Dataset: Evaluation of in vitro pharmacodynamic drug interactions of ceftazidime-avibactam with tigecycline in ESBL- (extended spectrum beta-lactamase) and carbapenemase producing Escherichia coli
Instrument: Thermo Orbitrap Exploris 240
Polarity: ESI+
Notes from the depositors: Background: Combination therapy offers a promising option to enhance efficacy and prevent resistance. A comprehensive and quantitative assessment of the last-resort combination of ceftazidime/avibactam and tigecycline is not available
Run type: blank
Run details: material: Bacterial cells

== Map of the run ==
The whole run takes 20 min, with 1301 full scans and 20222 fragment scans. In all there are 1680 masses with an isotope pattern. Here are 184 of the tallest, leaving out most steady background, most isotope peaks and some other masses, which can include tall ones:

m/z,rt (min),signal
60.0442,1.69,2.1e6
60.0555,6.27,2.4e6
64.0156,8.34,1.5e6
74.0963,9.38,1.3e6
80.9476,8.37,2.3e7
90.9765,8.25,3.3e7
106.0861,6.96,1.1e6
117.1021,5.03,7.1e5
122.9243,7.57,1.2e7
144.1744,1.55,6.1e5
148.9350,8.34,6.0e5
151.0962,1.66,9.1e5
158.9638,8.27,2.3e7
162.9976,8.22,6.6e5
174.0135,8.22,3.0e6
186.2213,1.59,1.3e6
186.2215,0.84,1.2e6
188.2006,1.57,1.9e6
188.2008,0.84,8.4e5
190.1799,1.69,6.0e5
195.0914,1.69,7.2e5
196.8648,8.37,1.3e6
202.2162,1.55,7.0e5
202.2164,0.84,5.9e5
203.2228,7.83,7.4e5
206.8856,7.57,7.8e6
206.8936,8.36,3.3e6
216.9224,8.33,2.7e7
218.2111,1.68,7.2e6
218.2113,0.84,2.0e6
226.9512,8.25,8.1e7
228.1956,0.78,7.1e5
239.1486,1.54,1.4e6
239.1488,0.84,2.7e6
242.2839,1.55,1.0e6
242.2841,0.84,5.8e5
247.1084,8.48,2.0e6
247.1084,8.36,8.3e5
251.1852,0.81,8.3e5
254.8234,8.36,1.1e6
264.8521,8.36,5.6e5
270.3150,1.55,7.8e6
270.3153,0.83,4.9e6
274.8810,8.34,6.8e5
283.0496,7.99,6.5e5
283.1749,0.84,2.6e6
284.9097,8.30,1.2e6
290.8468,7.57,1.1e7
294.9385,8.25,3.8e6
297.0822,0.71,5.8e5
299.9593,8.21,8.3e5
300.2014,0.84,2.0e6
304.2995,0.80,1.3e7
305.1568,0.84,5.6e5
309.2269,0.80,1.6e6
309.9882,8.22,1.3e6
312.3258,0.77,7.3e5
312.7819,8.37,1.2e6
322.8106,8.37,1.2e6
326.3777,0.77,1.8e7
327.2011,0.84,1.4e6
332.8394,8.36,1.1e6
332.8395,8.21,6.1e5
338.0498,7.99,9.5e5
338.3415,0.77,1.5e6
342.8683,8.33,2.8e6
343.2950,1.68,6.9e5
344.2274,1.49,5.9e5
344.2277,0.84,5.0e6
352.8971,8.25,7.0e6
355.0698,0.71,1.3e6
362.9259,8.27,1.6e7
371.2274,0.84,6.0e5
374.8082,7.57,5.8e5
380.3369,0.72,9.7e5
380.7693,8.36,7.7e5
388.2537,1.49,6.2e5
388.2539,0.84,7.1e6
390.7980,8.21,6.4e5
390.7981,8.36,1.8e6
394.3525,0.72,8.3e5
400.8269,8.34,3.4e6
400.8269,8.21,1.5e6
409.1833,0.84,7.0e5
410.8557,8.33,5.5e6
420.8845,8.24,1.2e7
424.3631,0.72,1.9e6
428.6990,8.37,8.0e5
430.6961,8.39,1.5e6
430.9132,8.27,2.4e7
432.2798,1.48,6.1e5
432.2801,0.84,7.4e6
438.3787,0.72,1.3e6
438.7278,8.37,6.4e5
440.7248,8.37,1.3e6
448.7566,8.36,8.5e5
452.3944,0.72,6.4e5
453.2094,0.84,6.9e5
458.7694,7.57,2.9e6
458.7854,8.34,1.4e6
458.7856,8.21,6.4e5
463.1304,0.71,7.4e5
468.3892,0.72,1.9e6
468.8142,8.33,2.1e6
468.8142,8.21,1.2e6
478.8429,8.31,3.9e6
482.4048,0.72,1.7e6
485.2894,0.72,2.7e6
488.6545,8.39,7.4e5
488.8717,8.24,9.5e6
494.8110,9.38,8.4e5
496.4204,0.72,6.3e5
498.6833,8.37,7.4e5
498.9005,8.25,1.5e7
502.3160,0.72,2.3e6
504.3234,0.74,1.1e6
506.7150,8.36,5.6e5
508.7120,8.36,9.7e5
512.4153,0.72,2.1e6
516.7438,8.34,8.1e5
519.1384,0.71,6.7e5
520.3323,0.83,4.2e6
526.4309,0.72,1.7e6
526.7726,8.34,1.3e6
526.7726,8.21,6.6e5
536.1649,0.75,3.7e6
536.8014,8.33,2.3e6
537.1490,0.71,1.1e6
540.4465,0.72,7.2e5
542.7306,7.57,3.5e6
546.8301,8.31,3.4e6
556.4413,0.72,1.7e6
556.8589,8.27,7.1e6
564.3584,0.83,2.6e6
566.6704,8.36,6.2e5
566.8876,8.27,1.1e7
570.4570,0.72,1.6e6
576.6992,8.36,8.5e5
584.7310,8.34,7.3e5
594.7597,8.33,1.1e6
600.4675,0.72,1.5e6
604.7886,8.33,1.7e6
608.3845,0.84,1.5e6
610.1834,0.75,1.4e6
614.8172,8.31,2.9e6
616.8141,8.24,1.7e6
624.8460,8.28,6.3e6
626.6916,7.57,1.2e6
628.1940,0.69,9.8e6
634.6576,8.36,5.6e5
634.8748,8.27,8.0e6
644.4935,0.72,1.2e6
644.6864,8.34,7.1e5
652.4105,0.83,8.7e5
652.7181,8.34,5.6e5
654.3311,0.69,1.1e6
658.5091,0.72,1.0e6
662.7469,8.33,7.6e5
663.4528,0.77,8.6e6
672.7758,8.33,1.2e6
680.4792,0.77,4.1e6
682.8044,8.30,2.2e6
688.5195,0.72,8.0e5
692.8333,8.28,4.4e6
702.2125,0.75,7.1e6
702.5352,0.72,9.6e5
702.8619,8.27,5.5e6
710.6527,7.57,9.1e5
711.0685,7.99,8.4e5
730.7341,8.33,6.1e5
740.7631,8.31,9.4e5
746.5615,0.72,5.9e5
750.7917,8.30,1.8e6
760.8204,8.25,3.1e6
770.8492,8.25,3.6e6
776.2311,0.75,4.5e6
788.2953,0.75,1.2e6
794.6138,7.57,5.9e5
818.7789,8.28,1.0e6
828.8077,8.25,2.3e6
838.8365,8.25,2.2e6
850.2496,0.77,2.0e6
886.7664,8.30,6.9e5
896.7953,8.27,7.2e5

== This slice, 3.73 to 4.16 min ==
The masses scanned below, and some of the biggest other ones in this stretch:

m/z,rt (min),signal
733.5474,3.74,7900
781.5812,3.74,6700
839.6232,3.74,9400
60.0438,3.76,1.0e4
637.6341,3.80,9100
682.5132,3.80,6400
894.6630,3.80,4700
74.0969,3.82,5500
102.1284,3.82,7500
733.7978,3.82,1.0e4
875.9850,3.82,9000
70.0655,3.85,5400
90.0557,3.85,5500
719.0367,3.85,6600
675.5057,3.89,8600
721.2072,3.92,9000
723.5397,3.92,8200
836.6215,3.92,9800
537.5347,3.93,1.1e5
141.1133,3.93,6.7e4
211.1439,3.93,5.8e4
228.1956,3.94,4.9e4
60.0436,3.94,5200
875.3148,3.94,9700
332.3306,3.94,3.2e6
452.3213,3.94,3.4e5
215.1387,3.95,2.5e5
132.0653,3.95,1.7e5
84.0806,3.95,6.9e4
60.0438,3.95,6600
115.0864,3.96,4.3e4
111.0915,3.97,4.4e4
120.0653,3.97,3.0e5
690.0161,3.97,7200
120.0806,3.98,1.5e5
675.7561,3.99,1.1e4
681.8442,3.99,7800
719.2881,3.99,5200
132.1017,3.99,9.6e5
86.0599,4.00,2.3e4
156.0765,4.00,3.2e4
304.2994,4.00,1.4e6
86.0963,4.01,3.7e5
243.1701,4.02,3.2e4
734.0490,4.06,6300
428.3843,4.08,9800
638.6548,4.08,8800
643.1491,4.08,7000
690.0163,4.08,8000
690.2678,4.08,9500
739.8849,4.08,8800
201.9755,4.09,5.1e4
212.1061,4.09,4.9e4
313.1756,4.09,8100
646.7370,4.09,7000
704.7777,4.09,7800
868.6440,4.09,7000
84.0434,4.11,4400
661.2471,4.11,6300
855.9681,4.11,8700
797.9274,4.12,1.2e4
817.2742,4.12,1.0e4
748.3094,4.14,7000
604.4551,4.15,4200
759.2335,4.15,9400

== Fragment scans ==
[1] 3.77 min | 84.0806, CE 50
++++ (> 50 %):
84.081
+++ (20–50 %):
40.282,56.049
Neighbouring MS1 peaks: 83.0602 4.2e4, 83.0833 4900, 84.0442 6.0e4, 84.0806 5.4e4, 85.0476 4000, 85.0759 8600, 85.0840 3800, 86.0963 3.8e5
Likely formula C5H9N ([M+H]+, ion C5H10N+). This scan alone may not settle the call. The spectrum may be mixed.
Chance of each structure:
- Pentanenitrile, CCCCC#N as [M+H]+, p=0.17
- Prolinol, OCC1CCCN1 as [M+H-H2O]+, p=0.03
- none of these, p=0.80
Fragment ions:
- m/z 84.081 C5H10N+ precursor
- m/z 56.049 C3H6N+ (C2H4 lost)

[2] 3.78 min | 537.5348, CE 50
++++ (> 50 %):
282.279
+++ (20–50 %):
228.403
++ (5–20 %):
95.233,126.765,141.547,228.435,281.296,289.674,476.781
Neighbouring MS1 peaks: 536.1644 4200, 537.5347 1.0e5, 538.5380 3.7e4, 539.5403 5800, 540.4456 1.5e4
Likely formula C34H68N2O2 ([M+H]+, ion C34H69N2O2+). Likely class: Fatty Acyls.
Chance of each structure for C34H68N2O2 [M+H]+:
- N-[2-(hexadecanoylamino)ethyl]hexadecanamide, CCCCCCCCCCCCCCCC(=O)NCCNC(=O)CCCCCCCCCCCCCCC, p=0.35
- 2-hexyl-N-[2-(2-hexyldecanoylamino)ethyl]decanamide, CCCCCCCCC(CCCCCC)C(=O)NCCNC(=O)C(CCCCCC)CCCCCCCC, p=0.06
- none of these, p=0.59
Fragment ions:
- m/z 282.279 C18H36NO+
- m/z 281.296 C18H37N2+

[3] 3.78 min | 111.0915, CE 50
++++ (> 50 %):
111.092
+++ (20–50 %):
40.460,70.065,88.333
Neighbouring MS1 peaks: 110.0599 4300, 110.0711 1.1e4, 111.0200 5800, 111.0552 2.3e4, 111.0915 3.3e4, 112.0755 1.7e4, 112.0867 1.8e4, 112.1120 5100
The ion is C6H11N2+. This ion alone may not settle the call.

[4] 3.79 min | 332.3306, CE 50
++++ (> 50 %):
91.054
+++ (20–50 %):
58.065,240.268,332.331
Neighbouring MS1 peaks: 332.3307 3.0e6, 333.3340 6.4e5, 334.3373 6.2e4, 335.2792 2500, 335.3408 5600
The ion is C23H42N+. Likely class: Benzene and substituted derivatives.
Fragment ions:
- m/z 332.331 C23H42N+ precursor
- m/z 240.268 C16H34N+ (C7H8 lost)
- m/z 91.054 C7H7+
- m/z 58.065 C3H8N+

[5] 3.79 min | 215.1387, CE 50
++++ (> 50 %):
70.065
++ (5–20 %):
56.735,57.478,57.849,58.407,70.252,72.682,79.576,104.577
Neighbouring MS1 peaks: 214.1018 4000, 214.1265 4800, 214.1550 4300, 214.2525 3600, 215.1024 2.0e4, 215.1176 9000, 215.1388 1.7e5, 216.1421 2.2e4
Likely H-Pro-Val-OH, CC(C)C(NC(=O)C1CCCN1)C(=O)O or a close isomer (C10H18N2O3, [M+H]+). This scan alone may not settle the call.
Fragment ions:
- m/z 70.065 C4H8N+

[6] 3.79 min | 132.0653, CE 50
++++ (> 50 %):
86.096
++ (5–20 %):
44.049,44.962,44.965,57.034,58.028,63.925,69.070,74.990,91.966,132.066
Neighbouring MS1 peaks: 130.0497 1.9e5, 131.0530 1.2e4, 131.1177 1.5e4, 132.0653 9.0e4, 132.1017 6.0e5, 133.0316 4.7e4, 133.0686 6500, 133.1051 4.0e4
Ion formula probably C5H10NO3+. This scan alone may not settle the call. Much of the strong signal is not assigned to this ion. The spectrum may be mixed.

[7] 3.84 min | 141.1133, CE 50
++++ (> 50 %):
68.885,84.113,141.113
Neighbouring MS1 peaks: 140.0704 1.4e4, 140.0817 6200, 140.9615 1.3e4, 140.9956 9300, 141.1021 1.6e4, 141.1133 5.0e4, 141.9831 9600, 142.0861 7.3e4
The ion is C6H13N4+. This scan alone may not settle the call. Much of the strong signal is not assigned to this ion.

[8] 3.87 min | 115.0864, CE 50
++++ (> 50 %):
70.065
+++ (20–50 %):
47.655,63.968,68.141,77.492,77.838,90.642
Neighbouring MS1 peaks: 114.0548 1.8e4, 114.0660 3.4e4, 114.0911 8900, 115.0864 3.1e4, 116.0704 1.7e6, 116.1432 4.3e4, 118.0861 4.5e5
The ion is C5H11N2O+. This scan alone may not settle the call. Much of the strong signal is not assigned to this ion.

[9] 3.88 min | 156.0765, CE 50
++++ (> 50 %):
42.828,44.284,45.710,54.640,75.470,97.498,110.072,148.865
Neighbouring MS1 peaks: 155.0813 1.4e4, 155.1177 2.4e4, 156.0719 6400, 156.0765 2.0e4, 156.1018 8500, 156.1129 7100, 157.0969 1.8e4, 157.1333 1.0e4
The ion is C6H10N3O2+. This scan alone may not settle the call. Much of the strong signal is not assigned to this ion. The spectrum may be mixed.

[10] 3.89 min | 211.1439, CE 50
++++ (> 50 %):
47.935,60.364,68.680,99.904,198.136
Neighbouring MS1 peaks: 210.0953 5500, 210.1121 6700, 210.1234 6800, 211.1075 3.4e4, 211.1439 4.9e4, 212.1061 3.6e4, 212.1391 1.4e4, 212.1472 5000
Ion formula probably C11H19N2O2+. Much of the strong signal is not assigned to this ion.

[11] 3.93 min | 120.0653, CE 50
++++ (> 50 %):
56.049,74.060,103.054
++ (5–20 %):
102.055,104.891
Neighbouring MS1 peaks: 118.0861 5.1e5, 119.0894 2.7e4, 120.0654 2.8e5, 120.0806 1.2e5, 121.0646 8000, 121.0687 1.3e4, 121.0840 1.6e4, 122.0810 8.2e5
Likely formula C4H9NO3 ([M+H]+, ion C4H10NO3+). Likely class: Carboxylic acids and derivatives.
Chance of each structure for C4H9NO3 [M+H]+:
- threonine, CC(O)C(N)C(=O)O, p=0.33
- Homoserine, NC(CCO)C(=O)O, p=0.06
- none of these, p=0.61
Fragment ions:
- m/z 102.055 C4H8NO2+ (H2O lost)
- m/z 74.060 C3H8NO+ (CH2O2 lost)
- m/z 56.049 C3H6N+ (CH2O2 + H2O lost)

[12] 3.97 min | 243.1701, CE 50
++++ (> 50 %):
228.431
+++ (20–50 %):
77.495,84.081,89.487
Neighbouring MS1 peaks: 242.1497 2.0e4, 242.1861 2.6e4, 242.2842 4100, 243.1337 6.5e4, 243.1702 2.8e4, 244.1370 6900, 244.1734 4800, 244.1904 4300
The ion is C12H23N2O3+. This scan alone may not settle the call. Much of the strong signal is not assigned to this ion. The spectrum may be mixed.

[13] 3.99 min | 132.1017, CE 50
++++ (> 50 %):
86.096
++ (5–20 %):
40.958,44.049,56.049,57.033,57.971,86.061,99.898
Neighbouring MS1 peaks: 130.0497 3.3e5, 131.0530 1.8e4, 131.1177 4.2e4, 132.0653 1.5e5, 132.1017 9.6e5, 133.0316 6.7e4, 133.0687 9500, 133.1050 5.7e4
Likely Leucine, CC(C)CC(N)C(=O)O or a close isomer (C6H13NO2, [M+H]+). Likely class: Carboxylic acids and derivatives.
Fragment ions:
- m/z 86.096 C5H12N+ (CH2O2 lost)
- m/z 86.061 C4H8NO+ (C2H6O lost)
- m/z 57.033 C3H5O+ (C3H9NO lost)
- m/z 56.049 C3H6N+ (C3H8O2 lost)
- m/z 44.049 C2H6N+ (C4H8O2 lost)

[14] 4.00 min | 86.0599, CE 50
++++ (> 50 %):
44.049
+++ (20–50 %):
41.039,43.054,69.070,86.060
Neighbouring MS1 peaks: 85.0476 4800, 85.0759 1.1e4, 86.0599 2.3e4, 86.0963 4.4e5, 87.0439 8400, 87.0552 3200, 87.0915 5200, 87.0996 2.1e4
Likely formula C4H7NO ([M+H]+, ion C4H8NO+). The spectrum may be mixed.
Chance of each structure for C4H7NO [M+H]+:
- pyrrolidin-3-one, O=C1CCNC1, p=0.10
- 2-methylazetidin-3-one, CC1NCC1=O, p=0.03
- none of these, p=0.87
Fragment ions:
- m/z 86.060 C4H8NO+ precursor
- m/z 44.049 C2H6N+ (C2H2O lost)
- m/z 43.054 C3H7+ (HNCO lost)
- m/z 41.039 C3H5+ (CH3NO lost)

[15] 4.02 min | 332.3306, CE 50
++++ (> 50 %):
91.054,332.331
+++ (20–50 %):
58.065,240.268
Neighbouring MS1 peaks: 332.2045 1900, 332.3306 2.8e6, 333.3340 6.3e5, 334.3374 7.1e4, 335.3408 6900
The ion is C23H42N+. Likely class: Benzene and substituted derivatives.
Fragment ions:
- m/z 332.331 C23H42N+ precursor
- m/z 240.268 C16H34N+ (C7H8 lost)
- m/z 91.054 C7H7+
- m/z 58.065 C3H8N+

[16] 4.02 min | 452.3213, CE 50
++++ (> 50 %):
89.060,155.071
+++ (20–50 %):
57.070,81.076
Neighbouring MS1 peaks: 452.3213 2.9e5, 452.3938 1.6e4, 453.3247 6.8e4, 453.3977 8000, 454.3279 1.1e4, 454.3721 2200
Tentatively Bis[2-(2-butoxyethoxy)ethyl] hexandioate, CCCCOCCOCCOC(=O)CCCCC(=O)OCCOCCOCCCC or a related isomer (C22H42O8, [M+NH4]+).
Chance of each structure for C22H42O8 [M+NH4]+:
- Bis[2-(2-butoxyethoxy)ethyl] hexandioate, CCCCOCCOCCOC(=O)CCCCC(=O)OCCOCCOCCCC, p=0.30
- none of these, p=0.70
Fragment ions:
- m/z 155.071 C8H11O3+
- m/z 89.060 C4H9O2+
- m/z 57.070 C4H9+

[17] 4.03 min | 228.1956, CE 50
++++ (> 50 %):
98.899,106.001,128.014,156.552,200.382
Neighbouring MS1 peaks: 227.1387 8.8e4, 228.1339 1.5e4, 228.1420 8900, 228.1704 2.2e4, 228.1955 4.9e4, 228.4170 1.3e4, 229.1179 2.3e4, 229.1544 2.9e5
Ion formula probably C13H26NO2+. Much of the strong signal is not assigned to this ion. The spectrum may be mixed.

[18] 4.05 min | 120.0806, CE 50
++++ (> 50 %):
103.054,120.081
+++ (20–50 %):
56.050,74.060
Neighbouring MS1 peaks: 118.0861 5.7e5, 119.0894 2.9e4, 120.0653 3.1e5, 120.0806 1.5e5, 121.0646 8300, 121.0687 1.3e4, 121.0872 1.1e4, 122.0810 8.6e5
The ion is C8H10N+.
Fragment ions:
- m/z 120.081 C8H10N+ precursor
- m/z 103.054 C8H7+ (NH3 lost)
- m/z 56.050 C3H6N+ (C5H4 lost)

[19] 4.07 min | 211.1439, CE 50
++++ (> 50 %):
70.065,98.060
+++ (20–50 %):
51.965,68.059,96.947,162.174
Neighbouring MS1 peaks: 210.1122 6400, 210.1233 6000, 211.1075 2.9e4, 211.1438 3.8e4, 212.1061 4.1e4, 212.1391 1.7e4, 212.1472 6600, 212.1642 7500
The ion is C11H19N2O2+. Likely class: Carboxylic acids and derivatives.
Chance of each structure for C11H18N2O2 [M+H]+:
- Cyclo(proline-leucine), CC(C)CC1NC(=O)C2CCCN2C1=O, p=0.26
- none of these, p=0.74
Fragment ions:
- m/z 98.060 C5H8NO+
- m/z 70.065 C4H8N+

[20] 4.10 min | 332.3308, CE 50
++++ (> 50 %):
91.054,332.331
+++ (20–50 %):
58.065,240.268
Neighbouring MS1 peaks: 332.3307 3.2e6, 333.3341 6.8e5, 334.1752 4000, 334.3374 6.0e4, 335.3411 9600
Benzyl-dimethyl-tetradecylammonium, CCCCCCCCCCCCCC[N+](C)(C)Cc1ccccc1 or a close isomer (C23H42N, [M]+).
Fragment ions:
- m/z 332.331 C23H42N+ precursor
- m/z 240.268 C16H34N+ (C7H8 lost)
- m/z 91.054 C7H7+
- m/z 58.065 C3H8N+

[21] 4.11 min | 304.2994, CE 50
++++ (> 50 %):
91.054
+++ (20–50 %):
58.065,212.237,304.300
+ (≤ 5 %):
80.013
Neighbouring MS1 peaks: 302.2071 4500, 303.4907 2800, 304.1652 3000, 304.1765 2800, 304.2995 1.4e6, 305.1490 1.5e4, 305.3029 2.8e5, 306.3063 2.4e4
The ion is C21H38N+.
Fragment ions:
- m/z 304.300 C21H38N+ precursor
- m/z 212.237 C14H30N+ (C7H8 lost)
- m/z 91.054 C7H7+
- m/z 58.065 C3H8N+

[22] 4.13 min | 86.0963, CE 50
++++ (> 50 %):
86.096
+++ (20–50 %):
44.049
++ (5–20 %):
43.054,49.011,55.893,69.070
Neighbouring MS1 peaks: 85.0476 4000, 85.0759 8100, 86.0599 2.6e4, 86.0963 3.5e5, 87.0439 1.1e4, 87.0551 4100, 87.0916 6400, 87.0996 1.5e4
The ion is C5H12N+. May be an in-source fragment.
Fragment ions:
- m/z 86.096 C5H12N+ precursor
- m/z 69.070 C5H9+ (NH3 lost)
- m/z 44.049 C2H6N+ (C3H6 lost)
- m/z 43.054 C3H7+ (C2H5N lost)

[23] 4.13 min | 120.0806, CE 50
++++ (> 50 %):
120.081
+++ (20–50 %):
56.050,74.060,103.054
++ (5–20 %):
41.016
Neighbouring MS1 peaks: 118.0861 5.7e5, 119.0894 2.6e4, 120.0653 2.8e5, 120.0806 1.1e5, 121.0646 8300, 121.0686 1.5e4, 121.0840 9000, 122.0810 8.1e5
The ion is C8H10N+.
Fragment ions:
- m/z 120.081 C8H10N+ precursor
- m/z 103.054 C8H7+ (NH3 lost)
- m/z 56.050 C3H6N+ (C5H4 lost)

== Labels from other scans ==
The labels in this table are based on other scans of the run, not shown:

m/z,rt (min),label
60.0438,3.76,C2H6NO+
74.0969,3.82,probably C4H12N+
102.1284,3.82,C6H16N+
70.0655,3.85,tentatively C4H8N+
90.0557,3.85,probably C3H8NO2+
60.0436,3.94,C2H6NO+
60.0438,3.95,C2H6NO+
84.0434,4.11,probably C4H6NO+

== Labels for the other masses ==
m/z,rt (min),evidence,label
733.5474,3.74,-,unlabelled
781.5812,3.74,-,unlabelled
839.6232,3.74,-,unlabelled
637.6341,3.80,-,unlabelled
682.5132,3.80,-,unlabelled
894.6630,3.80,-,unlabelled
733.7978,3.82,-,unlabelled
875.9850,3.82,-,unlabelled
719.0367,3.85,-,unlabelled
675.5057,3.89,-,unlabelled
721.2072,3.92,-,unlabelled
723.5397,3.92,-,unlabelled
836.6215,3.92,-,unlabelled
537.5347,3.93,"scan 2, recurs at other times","probably C34H68N2O2 [M+H]+ (perhaps background, or a peak's tail)"
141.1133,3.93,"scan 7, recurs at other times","probably C6H13N4+ (the spectrum may be mixed) (perhaps background, or a peak's tail)"
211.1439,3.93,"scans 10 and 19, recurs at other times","tentatively C11H19N2O2+ (the spectrum may be mixed) (perhaps background, or a peak's tail)"
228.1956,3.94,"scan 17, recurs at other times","tentatively C13H26NO2+ (the spectrum may be mixed) (perhaps background, or a peak's tail)"
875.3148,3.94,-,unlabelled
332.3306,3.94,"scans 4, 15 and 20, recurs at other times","Benzyl-dimethyl-tetradecylammonium or an isomer, C23H42N [M]+, usually a lab contaminant (perhaps background, or a peak's tail)"
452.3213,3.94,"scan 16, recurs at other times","tentatively Bis[2-(2-butoxyethoxy)ethyl] hexandioate or an isomer, C22H42O8 [M+NH4]+, usually a lab contaminant (perhaps background, or a peak's tail)"
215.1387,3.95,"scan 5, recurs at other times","likely H-Pro-Val-OH or an isomer, C10H18N2O3 [M+H]+ (perhaps background, or a peak's tail)"
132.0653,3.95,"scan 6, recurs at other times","tentatively C5H10NO3+ (the spectrum may be mixed) (perhaps background, or a peak's tail)"
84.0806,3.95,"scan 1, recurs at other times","probably C5H9N [M+H]+ (the spectrum may be mixed) (perhaps background, or a peak's tail)"
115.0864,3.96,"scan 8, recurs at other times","probably C5H11N2O+ (the spectrum may be mixed) (perhaps background, or a peak's tail)"
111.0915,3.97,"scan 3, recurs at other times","probably C6H11N2+ (perhaps background, or a peak's tail)"
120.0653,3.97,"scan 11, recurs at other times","probably C4H9NO3 [M+H]+ (perhaps background, or a peak's tail)"
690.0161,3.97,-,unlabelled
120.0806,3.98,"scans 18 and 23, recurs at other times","C8H10N+ (perhaps background, or a peak's tail)"
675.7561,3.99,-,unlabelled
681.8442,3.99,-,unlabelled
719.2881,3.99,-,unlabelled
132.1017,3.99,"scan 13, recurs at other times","likely Leucine or an isomer, C6H13NO2 [M+H]+ (perhaps background, or a peak's tail)"
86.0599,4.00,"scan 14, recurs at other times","probably C4H7NO [M+H]+ (the spectrum may be mixed) (perhaps background, or a peak's tail)"
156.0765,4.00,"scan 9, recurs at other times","probably C6H10N3O2+ (the spectrum may be mixed) (perhaps background, or a peak's tail)"
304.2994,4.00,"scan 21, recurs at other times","C21H38N+ (perhaps background, or a peak's tail)"
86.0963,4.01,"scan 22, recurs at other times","C5H12N+ (perhaps background, or a peak's tail)"
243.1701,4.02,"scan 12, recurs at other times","probably C12H23N2O3+ (the spectrum may be mixed) (perhaps background, or a peak's tail)"
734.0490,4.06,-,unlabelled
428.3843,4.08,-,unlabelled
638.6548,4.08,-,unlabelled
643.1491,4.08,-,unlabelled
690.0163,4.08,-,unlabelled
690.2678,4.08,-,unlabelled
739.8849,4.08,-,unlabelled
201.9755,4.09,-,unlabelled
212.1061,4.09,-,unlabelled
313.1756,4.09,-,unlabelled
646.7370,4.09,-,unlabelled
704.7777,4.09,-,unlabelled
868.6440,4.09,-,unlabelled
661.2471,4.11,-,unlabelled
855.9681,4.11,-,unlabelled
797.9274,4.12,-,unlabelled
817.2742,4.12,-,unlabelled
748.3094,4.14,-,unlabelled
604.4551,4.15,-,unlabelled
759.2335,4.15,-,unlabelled